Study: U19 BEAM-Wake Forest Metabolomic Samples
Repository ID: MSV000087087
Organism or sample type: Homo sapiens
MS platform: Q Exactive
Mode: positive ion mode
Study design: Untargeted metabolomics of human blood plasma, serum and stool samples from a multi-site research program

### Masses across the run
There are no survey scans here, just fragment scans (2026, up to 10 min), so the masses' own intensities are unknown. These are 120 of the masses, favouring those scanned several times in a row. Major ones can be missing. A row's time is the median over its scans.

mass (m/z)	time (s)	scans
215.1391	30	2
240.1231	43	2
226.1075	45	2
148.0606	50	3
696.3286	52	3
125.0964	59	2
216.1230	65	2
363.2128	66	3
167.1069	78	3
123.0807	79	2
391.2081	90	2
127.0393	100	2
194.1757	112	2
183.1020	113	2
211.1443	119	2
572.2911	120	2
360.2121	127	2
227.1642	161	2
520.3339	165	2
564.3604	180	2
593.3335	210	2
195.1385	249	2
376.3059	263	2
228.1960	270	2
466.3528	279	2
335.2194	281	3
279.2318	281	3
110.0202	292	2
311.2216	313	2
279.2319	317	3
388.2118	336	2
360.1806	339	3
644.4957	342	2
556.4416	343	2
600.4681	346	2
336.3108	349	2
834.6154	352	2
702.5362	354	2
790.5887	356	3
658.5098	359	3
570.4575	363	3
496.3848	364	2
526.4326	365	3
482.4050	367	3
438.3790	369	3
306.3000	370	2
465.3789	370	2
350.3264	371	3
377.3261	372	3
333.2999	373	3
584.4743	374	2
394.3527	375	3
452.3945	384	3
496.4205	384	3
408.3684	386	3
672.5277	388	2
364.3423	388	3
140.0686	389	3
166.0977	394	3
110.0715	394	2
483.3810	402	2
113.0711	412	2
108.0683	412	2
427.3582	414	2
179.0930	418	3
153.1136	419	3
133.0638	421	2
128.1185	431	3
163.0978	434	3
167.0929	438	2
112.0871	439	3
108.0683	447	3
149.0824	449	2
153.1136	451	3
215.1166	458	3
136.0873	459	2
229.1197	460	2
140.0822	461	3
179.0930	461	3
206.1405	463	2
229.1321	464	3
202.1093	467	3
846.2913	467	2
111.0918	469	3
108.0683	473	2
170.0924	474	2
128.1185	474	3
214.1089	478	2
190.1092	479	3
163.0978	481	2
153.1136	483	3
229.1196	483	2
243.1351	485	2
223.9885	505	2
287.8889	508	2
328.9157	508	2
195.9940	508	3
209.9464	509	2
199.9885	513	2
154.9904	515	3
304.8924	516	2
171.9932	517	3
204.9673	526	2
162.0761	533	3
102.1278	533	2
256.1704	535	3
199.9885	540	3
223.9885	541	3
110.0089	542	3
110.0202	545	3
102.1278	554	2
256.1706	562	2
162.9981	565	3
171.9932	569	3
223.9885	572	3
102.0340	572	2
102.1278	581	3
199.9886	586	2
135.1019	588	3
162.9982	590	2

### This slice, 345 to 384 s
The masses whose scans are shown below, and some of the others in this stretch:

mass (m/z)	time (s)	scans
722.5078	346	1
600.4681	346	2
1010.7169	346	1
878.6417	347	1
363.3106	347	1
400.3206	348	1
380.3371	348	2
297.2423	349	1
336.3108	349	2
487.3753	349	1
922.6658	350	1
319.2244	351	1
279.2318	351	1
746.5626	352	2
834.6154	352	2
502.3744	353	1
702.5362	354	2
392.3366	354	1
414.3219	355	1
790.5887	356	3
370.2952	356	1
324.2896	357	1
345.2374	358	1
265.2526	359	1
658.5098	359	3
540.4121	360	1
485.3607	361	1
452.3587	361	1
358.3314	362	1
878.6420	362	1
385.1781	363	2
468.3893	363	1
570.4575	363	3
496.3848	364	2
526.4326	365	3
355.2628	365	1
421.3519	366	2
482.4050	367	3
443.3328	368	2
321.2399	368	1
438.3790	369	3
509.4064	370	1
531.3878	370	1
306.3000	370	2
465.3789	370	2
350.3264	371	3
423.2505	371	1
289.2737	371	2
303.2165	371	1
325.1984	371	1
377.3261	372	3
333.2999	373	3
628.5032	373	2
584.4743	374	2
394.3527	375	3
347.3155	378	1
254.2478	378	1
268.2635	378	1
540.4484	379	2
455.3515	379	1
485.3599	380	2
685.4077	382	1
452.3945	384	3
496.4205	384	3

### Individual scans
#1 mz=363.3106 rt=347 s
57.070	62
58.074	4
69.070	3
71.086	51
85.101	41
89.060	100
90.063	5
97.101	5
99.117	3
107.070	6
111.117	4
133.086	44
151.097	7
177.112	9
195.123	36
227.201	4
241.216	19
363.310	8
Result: Tentative: 3,6,9,12-Tetraoxatetracosan-1-ol (C20H42O5, [M+H]+), CCCCCCCCCCCCOCCOCCOCCOCCO, or a close isomer. The spectrum does not place double bonds or branches.
Assigned peaks: 57.070 C4H9+ | 69.070 C5H9+ | 71.086 C5H11+ | 85.101 C6H13+ | 97.101 C7H13+ | 99.117 C7H15+ | 107.070 C4H11O3+ | 111.117 C8H15+ | 151.097 C6H15O4+ | 195.123 C8H19O5+ | 363.310 C20H43O5+ (precursor)

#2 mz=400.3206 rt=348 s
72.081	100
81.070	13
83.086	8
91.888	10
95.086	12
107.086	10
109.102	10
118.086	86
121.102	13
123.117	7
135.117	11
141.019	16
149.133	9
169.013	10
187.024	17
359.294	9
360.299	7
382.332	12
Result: Ion formula probably C26H42NO2+.
Assigned peaks: 72.081 C4H10N+ | 81.070 C6H9+ | 83.086 C6H11+ | 95.086 C7H11+ | 107.086 C8H11+ | 109.102 C8H13+ | 118.086 C5H12NO2+ | 121.102 C9H13+ | 123.117 C9H15+ | 135.117 C10H15+ | 149.133 C11H17+

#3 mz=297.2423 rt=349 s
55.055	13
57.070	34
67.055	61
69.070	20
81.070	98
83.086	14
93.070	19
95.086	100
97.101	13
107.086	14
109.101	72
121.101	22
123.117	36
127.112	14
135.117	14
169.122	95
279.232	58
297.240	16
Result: The ion is C18H33O3+.
Assigned peaks: 55.055 C4H7+ | 57.070 C4H9+ | 67.055 C5H7+ | 69.070 C5H9+ | 81.070 C6H9+ | 83.086 C6H11+ | 93.070 C7H9+ | 95.086 C7H11+ | 97.101 C7H13+ | 107.086 C8H11+ | 109.101 C8H13+ | 121.101 C9H13+ | 123.117 C9H15+ | 127.112 C8H15O+ | 135.117 C10H15+ | 169.122 C10H17O2+ | 279.232 C18H31O2+ (H2O lost) | 297.240 C18H33O3+ (precursor)

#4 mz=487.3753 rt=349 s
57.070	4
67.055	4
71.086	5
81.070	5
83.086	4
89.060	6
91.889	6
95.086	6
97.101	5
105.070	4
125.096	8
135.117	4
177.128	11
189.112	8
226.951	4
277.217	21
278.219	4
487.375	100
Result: By mass alone: 135.117 C10H15+, 125.096 C8H13O+, 105.070 C8H9+, 97.101 C7H13+, 95.086 C7H11+, 89.060 C4H9O2+, 83.086 C6H11+, 81.070 C6H9+, 71.086 C5H11+, 67.055 C5H7+, 57.070 C4H9+. No formula scored well. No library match.

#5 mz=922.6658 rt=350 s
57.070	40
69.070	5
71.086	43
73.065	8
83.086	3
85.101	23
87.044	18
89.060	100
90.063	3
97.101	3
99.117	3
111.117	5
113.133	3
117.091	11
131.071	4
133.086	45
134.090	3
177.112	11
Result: [M+NH4]+ of C45H92O17; a weak lead is CCCCCCCCCCCCCOCCOCCOCCOCCOCCOCCOCCOCCOCCOCCOCCOCCOCCOCCOCCOCCO or something close to it.
Assigned peaks: 57.070 C4H9+ | 69.070 C5H9+ | 71.086 C5H11+ | 73.065 C4H9O+ | 85.101 C6H13+ | 87.044 C4H7O2+ | 89.060 C4H9O2+ | 111.117 C8H15+ | 117.091 C6H13O2+ | 133.086 C6H13O3+ | 177.112 C8H17O4+
Chance of each structure for C45H92O17 [M+NH4]+: CCCCCCCCCCCCCOCCOCCOCCOCCOCCOCCOCCOCCOCCOCCOCCOCCOCCOCCOCCOCCO: 0.33 | CC(C)CCCCCCCCCCOCCOCCOCCOCCOCCOCCOCCOCCOCCOCCOCCOCCOCCOCCOCCOCCO: 0.09 | something else: 0.58

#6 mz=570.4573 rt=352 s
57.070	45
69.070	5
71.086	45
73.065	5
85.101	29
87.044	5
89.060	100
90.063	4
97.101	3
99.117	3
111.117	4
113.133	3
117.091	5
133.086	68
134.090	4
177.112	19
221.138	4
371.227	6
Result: [M+NH4]+ of C29H60O9; a weak lead is CCCCCCCCCCCCCOCCOCCOCCOCCOCCOCCOCCOCCO or something close to it.
Assigned peaks: 57.070 C4H9+ | 69.070 C5H9+ | 71.086 C5H11+ | 73.065 C4H9O+ | 85.101 C6H13+ | 87.044 C4H7O2+ | 89.060 C4H9O2+ | 117.091 C6H13O2+ | 133.086 C6H13O3+ | 177.112 C8H17O4+ | 221.138 C10H21O5+ | 371.227 C16H35O9+
Chance of each structure for C29H60O9 [M+NH4]+: CCCCCCCCCCCCCOCCOCCOCCOCCOCCOCCOCCOCCO: 0.41 | CC(C)CCCCCCCCCCOCCOCCOCCOCCOCCOCCOCCOCCO: 0.10 | something else: 0.49

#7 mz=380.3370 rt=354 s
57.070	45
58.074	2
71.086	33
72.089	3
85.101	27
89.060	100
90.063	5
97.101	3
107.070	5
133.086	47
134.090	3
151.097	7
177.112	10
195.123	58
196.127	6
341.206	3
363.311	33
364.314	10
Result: Appears at about the same time as scan 1, and together they fit one molecule, C20H42O5, as [M+H]+ there and [M+NH4]+ here. [M+NH4]+ of C20H42O5; probably 3,6,9,12-Tetraoxatetracosan-1-ol, CCCCCCCCCCCCOCCOCCOCCOCCO or a near isomer.
Assigned peaks: 57.070 C4H9+ | 71.086 C5H11+ | 85.101 C6H13+ | 107.070 C4H11O3+ | 151.097 C6H15O4+ | 195.123 C8H19O5+ | 363.311 C20H43O5+ (NH3 lost)

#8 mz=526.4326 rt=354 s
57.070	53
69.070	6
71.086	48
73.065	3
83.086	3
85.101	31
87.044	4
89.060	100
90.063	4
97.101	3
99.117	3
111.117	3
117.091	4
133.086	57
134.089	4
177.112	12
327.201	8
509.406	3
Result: [M+NH4]+ of C27H56O8; a weak lead is CCCCCCCCCCCCCOCCOCCOCCOCCOCCOCCOCCO or something close to it.
Assigned peaks: 57.070 C4H9+ | 69.070 C5H9+ | 71.086 C5H11+ | 85.101 C6H13+ | 87.044 C4H7O2+ | 327.201 C14H31O8+

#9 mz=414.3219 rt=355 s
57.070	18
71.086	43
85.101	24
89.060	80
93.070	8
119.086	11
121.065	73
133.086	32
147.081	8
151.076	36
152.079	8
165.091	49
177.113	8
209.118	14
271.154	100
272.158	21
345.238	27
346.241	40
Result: [M+NH4]+ of C23H40O5; a weak lead is nonoxynol 4, CCCCCCCCCc1ccc(OCCOCCOCCOCCO)cc1 or something close to it.
Assigned peaks: 57.070 C4H9+ | 71.086 C5H11+ | 85.101 C6H13+ | 93.070 C7H9+ | 119.086 C9H11+ | 121.065 C8H9O+ | 147.081 C10H11O+ | 151.076 C9H11O2+ | 165.091 C10H13O2+ | 209.118 C12H17O3+ | 271.154 C14H23O5+

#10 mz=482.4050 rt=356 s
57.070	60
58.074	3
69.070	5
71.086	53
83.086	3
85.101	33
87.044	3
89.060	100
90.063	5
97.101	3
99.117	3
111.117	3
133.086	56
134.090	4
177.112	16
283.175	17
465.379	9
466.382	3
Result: Ion C25H56NO7+, likely [M+NH4]+ of C25H52O7; structure open.
Assigned peaks: 57.070 C4H9+ | 69.070 C5H9+ | 71.086 C5H11+ | 85.101 C6H13+ | 283.175 C12H27O7+ | 465.379 C25H53O7+ (NH3 lost)

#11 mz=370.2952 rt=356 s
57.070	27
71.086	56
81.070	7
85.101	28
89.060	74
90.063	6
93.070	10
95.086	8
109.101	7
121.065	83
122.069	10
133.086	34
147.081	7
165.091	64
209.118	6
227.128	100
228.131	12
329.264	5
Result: Ion C21H40NO4+, likely [M+NH4]+ of C21H36O4; structure open.
Assigned peaks: 57.070 C4H9+ | 71.086 C5H11+ | 81.070 C6H9+ | 85.101 C6H13+ | 93.070 C7H9+ | 95.086 C7H11+ | 109.101 C8H13+ | 121.065 C8H9O+ | 147.081 C10H11O+ | 165.091 C10H13O2+ | 227.128 C12H19O4+

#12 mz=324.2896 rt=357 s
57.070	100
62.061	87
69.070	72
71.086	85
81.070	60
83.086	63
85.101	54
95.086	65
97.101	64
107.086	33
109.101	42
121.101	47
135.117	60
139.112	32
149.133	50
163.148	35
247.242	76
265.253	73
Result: [M+H]+ of NAE 18:2, C20H37NO2 (rule-based lipid annotation). Double-bond position and branching are not determined.
Assigned peaks: 57.070 C4H9+ | 62.061 C2H8NO+ | 69.070 C5H9+ | 71.086 C5H11+ | 81.070 C6H9+ | 83.086 C6H11+ | 85.101 C6H13+ | 95.086 C7H11+ | 97.101 C7H13+ | 107.086 C8H11+ | 109.101 C8H13+ | 121.101 C9H13+ | 135.117 C10H15+ | 139.112 C9H15O+ | 149.133 C11H17+ | 163.148 C12H19+ | 247.242 C18H31+ (C2H7NO2 lost) | 265.253 C18H33O+ (C2H5NO lost)

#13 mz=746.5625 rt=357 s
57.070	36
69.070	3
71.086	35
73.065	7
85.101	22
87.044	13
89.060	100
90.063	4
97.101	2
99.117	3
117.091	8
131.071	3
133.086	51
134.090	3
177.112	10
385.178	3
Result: Ion C37H80NO13+, likely [M+NH4]+ of C37H76O13; structure open.
Assigned peaks: 57.070 C4H9+ | 71.086 C5H11+ | 73.065 C4H9O+ | 85.101 C6H13+ | 87.044 C4H7O2+ | 89.060 C4H9O2+ | 117.091 C6H13O2+ | 133.086 C6H13O3+ | 177.112 C8H17O4+

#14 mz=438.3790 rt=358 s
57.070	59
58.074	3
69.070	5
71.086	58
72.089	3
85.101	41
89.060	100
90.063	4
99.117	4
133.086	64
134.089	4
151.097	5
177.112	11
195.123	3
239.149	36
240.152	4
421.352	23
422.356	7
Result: Ion C23H52NO6+, likely [M+NH4]+ of C23H48O6; structure open.
Assigned peaks: 57.070 C4H9+ | 69.070 C5H9+ | 71.086 C5H11+ | 85.101 C6H13+ | 99.117 C7H15+ | 151.097 C6H15O4+ | 239.149 C10H23O6+ | 421.352 C23H49O6+ (NH3 lost)

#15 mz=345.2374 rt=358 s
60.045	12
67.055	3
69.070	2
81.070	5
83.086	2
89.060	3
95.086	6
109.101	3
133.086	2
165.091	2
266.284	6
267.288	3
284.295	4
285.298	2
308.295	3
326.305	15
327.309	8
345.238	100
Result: By mass alone: 133.086 C6H13O3+, 109.101 C8H13+, 95.086 C7H11+, 89.060 C4H9O2+, 83.086 C6H11+, 81.070 C6H9+, 69.070 C5H9+, 67.055 C5H7+, 60.045 C2H6NO+. No formula scored well. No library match.

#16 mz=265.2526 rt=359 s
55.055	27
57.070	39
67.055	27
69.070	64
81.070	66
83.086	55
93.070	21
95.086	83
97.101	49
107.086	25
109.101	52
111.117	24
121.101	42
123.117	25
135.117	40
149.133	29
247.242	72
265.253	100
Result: The ion is C18H33O+. Likely class: Fatty Acyls.
Assigned peaks: 55.055 C4H7+ | 57.070 C4H9+ | 67.055 C5H7+ | 69.070 C5H9+ | 81.070 C6H9+ | 83.086 C6H11+ | 93.070 C7H9+ | 95.086 C7H11+ | 97.101 C7H13+ | 107.086 C8H11+ | 109.101 C8H13+ | 111.117 C8H15+ | 121.101 C9H13+ | 123.117 C9H15+ | 135.117 C10H15+ | 149.133 C11H17+ | 247.242 C18H31+ (H2O lost) | 265.253 C18H33O+ (precursor)

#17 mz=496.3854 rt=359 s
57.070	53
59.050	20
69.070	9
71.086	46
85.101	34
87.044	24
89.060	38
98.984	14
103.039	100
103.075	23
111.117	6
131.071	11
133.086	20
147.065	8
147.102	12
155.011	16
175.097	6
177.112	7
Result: [M+NH4]+ of C25H50O8; a weak lead is CCCCCCCCCCCCCOCCOCCOCCOCCOCCOCC(=O)O or something close to it.
Assigned peaks: 57.070 C4H9+ | 59.050 C3H7O+ | 69.070 C5H9+ | 71.086 C5H11+ | 85.101 C6H13+ | 87.044 C4H7O2+ | 89.060 C4H9O2+ | 103.039 C4H7O3+ | 103.075 C5H11O2+ | 111.117 C8H15+ | 131.071 C6H11O3+ | 133.086 C6H13O3+ | 147.065 C6H11O4+ | 147.102 C7H15O3+ | 175.097 C8H15O4+ | 177.112 C8H17O4+

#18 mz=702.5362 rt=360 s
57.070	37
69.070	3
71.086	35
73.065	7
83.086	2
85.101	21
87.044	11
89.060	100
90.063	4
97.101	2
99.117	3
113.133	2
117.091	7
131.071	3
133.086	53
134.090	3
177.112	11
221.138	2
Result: Ion C35H76NO12+, likely [M+NH4]+ of C35H72O12; structure open.
Assigned peaks: 57.070 C4H9+ | 71.086 C5H11+ | 73.065 C4H9O+ | 85.101 C6H13+ | 87.044 C4H7O2+ | 89.060 C4H9O2+ | 117.091 C6H13O2+ | 133.086 C6H13O3+ | 177.112 C8H17O4+

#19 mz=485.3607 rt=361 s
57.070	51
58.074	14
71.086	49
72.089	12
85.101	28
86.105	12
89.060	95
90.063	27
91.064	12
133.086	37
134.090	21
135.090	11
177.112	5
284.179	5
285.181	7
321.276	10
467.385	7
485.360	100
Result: Ion C29H50NaO4+, likely [M+Na]+ of C29H50O4; structure open. This ion alone may not settle the call.
Assigned peaks: 57.070 C4H9+ | 71.086 C5H11+ | 85.101 C6H13+ | 321.276 C19H38NaO2+ | 485.360 C29H50NaO4+ (precursor)

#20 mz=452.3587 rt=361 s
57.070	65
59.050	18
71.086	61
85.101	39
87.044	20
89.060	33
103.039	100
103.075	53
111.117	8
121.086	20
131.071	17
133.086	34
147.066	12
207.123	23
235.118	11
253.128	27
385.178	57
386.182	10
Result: Ion C23H50NO7+, likely [M+NH4]+ of C23H46O7; structure open. Likely class: Carboxylic acids and derivatives.
Assigned peaks: 57.070 C4H9+ | 59.050 C3H7O+ | 71.086 C5H11+ | 85.101 C6H13+ | 87.044 C4H7O2+ | 89.060 C4H9O2+ | 103.039 C4H7O3+ | 103.075 C5H11O2+ | 111.117 C8H15+ | 121.086 C5H13O3+ | 131.071 C6H11O3+ | 133.086 C6H13O3+ | 147.066 C6H11O4+ | 207.123 C9H19O5+ | 235.118 C10H19O6+ | 253.128 C10H21O7+

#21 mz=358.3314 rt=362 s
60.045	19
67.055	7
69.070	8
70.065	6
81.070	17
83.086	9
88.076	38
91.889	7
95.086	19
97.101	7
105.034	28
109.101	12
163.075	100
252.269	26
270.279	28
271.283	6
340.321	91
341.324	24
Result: The ion is C21H44NO3+.
Assigned peaks: 60.045 C2H6NO+ | 67.055 C5H7+ | 69.070 C5H9+ | 70.065 C4H8N+ | 81.070 C6H9+ | 83.086 C6H11+ | 88.076 C4H10NO+ | 95.086 C7H11+ | 97.101 C7H13+ | 109.101 C8H13+ | 252.269 C17H34N+ | 270.279 C17H36NO+ (C4H8O2 lost) | 340.321 C21H42NO2+ (H2O lost)

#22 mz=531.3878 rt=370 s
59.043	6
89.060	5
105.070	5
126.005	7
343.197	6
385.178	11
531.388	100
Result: The ion is C27H56NaO8+. This ion alone may not settle the call.

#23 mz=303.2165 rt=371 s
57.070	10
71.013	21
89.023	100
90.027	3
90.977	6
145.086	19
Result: [M+H]+ of C16H30O5; best candidate, uncertain: dibutyl 2-butoxybutanedioate, CCCCOC(=O)CC(OCCCC)C(=O)OCCCC.
Assigned peaks: 57.070 C4H9+ | 71.013 C3H3O2+ | 89.023 C3H5O3+ | 145.086 C7H13O3+
Chance of each structure for C16H30O5 [M+H]+: dibutyl 2-butoxybutanedioate, CCCCOC(=O)CC(OCCCC)C(=O)OCCCC: 0.60 | bis(2-methylpropyl) 2-(2-methylpropoxy)butanedioate, CC(C)COC(=O)CC(OCC(C)C)C(=O)OCC(C)C: 0.09 | something else: 0.31

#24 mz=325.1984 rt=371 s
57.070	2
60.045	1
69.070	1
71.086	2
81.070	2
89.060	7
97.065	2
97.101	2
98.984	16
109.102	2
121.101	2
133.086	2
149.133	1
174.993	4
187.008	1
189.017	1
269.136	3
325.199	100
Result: Comes out with scan 23, and together they fit one molecule, C16H30O5, as [M+H]+ there and [M+Na]+ here. So this ion is probably C16H30NaO5+.
Assigned peaks: 57.070 C4H9+ | 69.070 C5H9+ | 71.086 C5H11+ | 81.070 C6H9+ | 89.060 C4H9O2+ | 97.065 C6H9O+ | 97.101 C7H13+ | 109.102 C8H13+ | 121.101 C9H13+ | 133.086 C6H13O3+ | 149.133 C11H17+ | 269.136 C12H22NaO5+ (C4H8 lost) | 325.199 C16H30NaO5+ (precursor)

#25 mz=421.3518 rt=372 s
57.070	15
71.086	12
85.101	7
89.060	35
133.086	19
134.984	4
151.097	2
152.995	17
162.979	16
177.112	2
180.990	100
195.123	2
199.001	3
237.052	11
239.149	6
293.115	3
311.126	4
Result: This mass peaks at the same time as that of scan 14, and together they fit one molecule, C23H48O6, as [M+NH4]+ there and [M+H]+ here. So this ion is probably C23H49O6+.

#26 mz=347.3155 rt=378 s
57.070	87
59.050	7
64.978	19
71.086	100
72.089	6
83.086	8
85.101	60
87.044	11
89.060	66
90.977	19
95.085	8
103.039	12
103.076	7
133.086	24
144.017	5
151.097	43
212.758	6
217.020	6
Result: [M+H]+ of C20H42O4; a weak lead is 2-[2-(2-tetradecoxyethoxy)ethoxy]ethanol, CCCCCCCCCCCCCCOCCOCCOCCO or something close to it.
Assigned peaks: 57.070 C4H9+ | 59.050 C3H7O+ | 71.086 C5H11+ | 83.086 C6H11+ | 85.101 C6H13+ | 87.044 C4H7O2+ | 95.085 C7H11+ | 103.039 C4H7O3+ | 103.076 C5H11O2+ | 151.097 C6H15O4+

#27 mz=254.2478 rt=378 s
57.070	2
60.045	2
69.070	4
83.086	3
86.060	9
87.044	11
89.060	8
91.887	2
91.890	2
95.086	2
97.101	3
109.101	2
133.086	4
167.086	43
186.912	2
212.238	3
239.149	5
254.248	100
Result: Ion formula probably C16H32NO+. This spectrum alone may not be enough to confirm it.

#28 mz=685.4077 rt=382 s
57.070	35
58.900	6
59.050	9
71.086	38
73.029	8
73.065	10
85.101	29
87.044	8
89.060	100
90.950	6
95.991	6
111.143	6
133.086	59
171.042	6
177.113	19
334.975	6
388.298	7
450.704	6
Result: Tentative formulas, best first: C36H62O10P+ 0.51. If right, neutral C36H61O10P, [M+H]+. Assuming C36H62O10P+: fragment formulas: 171.042 C4H12O5P+, 87.044 C4H7O2+, 85.101 C6H13+, 73.065 C4H9O+, 73.029 C3H5O2+, 71.086 C5H11+, 59.050 C3H7O+, 57.070 C4H9+. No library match.

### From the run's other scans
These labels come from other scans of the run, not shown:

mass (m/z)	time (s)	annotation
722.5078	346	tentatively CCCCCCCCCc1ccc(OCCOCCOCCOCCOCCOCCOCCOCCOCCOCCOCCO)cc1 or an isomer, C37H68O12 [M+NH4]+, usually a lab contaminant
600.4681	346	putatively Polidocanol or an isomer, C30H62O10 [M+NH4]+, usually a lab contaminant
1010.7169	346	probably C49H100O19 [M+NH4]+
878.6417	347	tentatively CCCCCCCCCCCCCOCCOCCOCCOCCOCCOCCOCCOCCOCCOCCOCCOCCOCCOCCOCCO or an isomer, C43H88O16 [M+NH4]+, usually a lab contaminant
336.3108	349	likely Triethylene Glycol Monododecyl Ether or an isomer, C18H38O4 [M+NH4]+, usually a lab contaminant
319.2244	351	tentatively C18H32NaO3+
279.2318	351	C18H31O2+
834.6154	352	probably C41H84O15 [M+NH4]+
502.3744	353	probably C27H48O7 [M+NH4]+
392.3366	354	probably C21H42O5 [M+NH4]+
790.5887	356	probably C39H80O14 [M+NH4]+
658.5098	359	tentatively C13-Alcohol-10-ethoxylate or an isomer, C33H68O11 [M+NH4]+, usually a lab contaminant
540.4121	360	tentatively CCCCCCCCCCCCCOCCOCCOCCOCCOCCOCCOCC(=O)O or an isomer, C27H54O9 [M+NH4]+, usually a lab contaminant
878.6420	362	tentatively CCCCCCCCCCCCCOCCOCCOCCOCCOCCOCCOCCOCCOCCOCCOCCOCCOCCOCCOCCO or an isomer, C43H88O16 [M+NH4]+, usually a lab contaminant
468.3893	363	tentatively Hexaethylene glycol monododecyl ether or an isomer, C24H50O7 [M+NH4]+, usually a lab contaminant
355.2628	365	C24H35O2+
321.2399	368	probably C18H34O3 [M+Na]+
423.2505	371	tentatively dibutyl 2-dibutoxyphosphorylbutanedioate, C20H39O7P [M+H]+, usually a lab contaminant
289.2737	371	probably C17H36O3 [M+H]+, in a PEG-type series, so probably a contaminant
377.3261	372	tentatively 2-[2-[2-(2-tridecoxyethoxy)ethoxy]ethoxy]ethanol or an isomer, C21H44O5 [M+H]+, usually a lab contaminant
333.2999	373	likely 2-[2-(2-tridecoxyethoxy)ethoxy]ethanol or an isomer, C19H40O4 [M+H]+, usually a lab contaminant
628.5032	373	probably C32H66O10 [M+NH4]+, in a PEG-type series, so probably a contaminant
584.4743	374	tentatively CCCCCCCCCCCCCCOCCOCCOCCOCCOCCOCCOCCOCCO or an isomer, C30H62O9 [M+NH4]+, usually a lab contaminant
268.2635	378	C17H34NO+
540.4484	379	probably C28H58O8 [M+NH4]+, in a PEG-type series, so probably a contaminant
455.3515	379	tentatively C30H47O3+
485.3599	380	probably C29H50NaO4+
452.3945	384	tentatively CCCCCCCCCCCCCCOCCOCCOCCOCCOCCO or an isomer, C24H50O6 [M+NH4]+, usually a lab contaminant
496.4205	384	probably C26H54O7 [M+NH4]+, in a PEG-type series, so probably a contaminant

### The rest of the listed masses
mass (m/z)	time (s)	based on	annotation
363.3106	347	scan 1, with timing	probably [M+H]+ of the molecule that gives 380.3371 (likely 3,6,9,12-Tetraoxatetracosan-1-ol or an isomer), usually a lab contaminant
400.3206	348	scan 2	tentatively C26H42NO2+
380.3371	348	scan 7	likely 3,6,9,12-Tetraoxatetracosan-1-ol or an isomer, C20H42O5 [M+NH4]+, usually a lab contaminant
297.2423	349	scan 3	C18H33O3+
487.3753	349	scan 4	unassigned
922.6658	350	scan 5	tentatively CCCCCCCCCCCCCOCCOCCOCCOCCOCCOCCOCCOCCOCCOCCOCCOCCOCCOCCOCCOCCO or an isomer, C45H92O17 [M+NH4]+, usually a lab contaminant
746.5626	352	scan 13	probably C37H76O13 [M+NH4]+
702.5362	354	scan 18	probably C35H72O12 [M+NH4]+
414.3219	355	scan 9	tentatively nonoxynol 4 or an isomer, C23H40O5 [M+NH4]+, usually a lab contaminant
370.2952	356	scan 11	probably C21H36O4 [M+NH4]+
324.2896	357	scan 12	NAE 18:2, C20H37NO2 [M+H]+
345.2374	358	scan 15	unassigned
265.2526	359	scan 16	C18H33O+
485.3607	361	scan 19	probably C29H50O4 [M+Na]+
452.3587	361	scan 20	probably C23H46O7 [M+NH4]+, in a PEG-type series, so probably a contaminant
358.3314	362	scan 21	C21H44NO3+
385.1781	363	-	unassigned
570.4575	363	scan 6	tentatively CCCCCCCCCCCCCOCCOCCOCCOCCOCCOCCOCCOCCO or an isomer, C29H60O9 [M+NH4]+, usually a lab contaminant
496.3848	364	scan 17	tentatively CCCCCCCCCCCCCOCCOCCOCCOCCOCCOCC(=O)O or an isomer, C25H50O8 [M+NH4]+, usually a lab contaminant
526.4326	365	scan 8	tentatively CCCCCCCCCCCCCOCCOCCOCCOCCOCCOCCOCCO or an isomer, C27H56O8 [M+NH4]+, usually a lab contaminant
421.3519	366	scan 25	probably C23H48O6 [M+H]+ (the spectrum may be mixed), in a PEG-type series, so probably a contaminant
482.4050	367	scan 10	probably C25H52O7 [M+NH4]+, in a PEG-type series, so probably a contaminant
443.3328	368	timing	probably [M+Na]+ of the molecule that gives 421.3519 (C23H48O6), in a PEG-type series, so probably a contaminant
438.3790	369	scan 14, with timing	probably [M+NH4]+ of the molecule that gives 421.3519 (C23H48O6), in a PEG-type series, so probably a contaminant
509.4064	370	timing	probably [M+H]+ of the molecule that gives 526.4326 (tentatively CCCCCCCCCCCCCOCCOCCOCCOCCOCCOCCOCCO or an isomer), usually a lab contaminant
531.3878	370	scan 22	probably C27H56NaO8+
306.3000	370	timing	probably [M+NH4]+ of the molecule that gives 289.2737 (C17H36O3), in a PEG-type series, so probably a contaminant
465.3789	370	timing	probably [M+H]+ of the molecule that gives 482.4050 (C25H52O7), in a PEG-type series, so probably a contaminant
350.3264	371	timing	probably [M+NH4]+ of the molecule that gives 333.2999 (likely 2-[2-(2-tridecoxyethoxy)ethoxy]ethanol or an isomer), usually a lab contaminant
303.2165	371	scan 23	tentatively dibutyl 2-butoxybutanedioate, C16H30O5 [M+H]+, usually a lab contaminant
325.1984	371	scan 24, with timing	probably [M+Na]+ of the molecule that gives 303.2165 (tentatively dibutyl 2-butoxybutanedioate), usually a lab contaminant
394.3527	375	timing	probably [M+NH4]+ of the molecule that gives 377.3261 (C21H44O5), usually a lab contaminant
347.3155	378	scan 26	tentatively 2-[2-(2-tetradecoxyethoxy)ethoxy]ethanol or an isomer, C20H42O4 [M+H]+, usually a lab contaminant
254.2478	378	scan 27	tentatively C16H32NO+
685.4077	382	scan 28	unassigned

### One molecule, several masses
- At 348 s, 2 masses probably come from one molecule, likely 3,6,9,12-Tetraoxatetracosan-1-ol or an isomer (C20H42O5), usually a lab contaminant: 380.3371 [M+NH4]+ and 363.3106 [M+H]+.
- At 365 s, 2 masses probably come from one molecule, tentatively CCCCCCCCCCCCCOCCOCCOCCOCCOCCOCCOCCO or an isomer (C27H56O8), usually a lab contaminant: 526.4326 [M+NH4]+ and 509.4064 [M+H]+.
- At 366 s, 3 masses probably come from one molecule, C23H48O6, in a PEG-type series, so probably a contaminant: 421.3519 [M+H]+, 443.3328 [M+Na]+ and 438.3790 [M+NH4]+.
- At 367 s, 2 masses probably come from one molecule, C25H52O7, in a PEG-type series, so probably a contaminant: 482.4050 [M+NH4]+ and 465.3789 [M+H]+.
- At 371 s, 2 masses probably come from one molecule, C17H36O3, in a PEG-type series, so probably a contaminant: 289.2737 [M+H]+ and 306.3000 [M+NH4]+.
- At 371 s, 2 masses probably come from one molecule, tentatively dibutyl 2-butoxybutanedioate (C16H30O5), usually a lab contaminant: 303.2165 [M+H]+ and 325.1984 [M+Na]+.
- At 372 s, 2 masses probably come from one molecule, tentatively 2-[2-[2-(2-tridecoxyethoxy)ethoxy]ethoxy]ethanol or an isomer (C21H44O5), usually a lab contaminant: 377.3261 [M+H]+ and 394.3527 [M+NH4]+.
- At 373 s, 2 masses probably come from one molecule, likely 2-[2-(2-tridecoxyethoxy)ethoxy]ethanol or an isomer (C19H40O4), usually a lab contaminant: 333.2999 [M+H]+ and 350.3264 [M+NH4]+.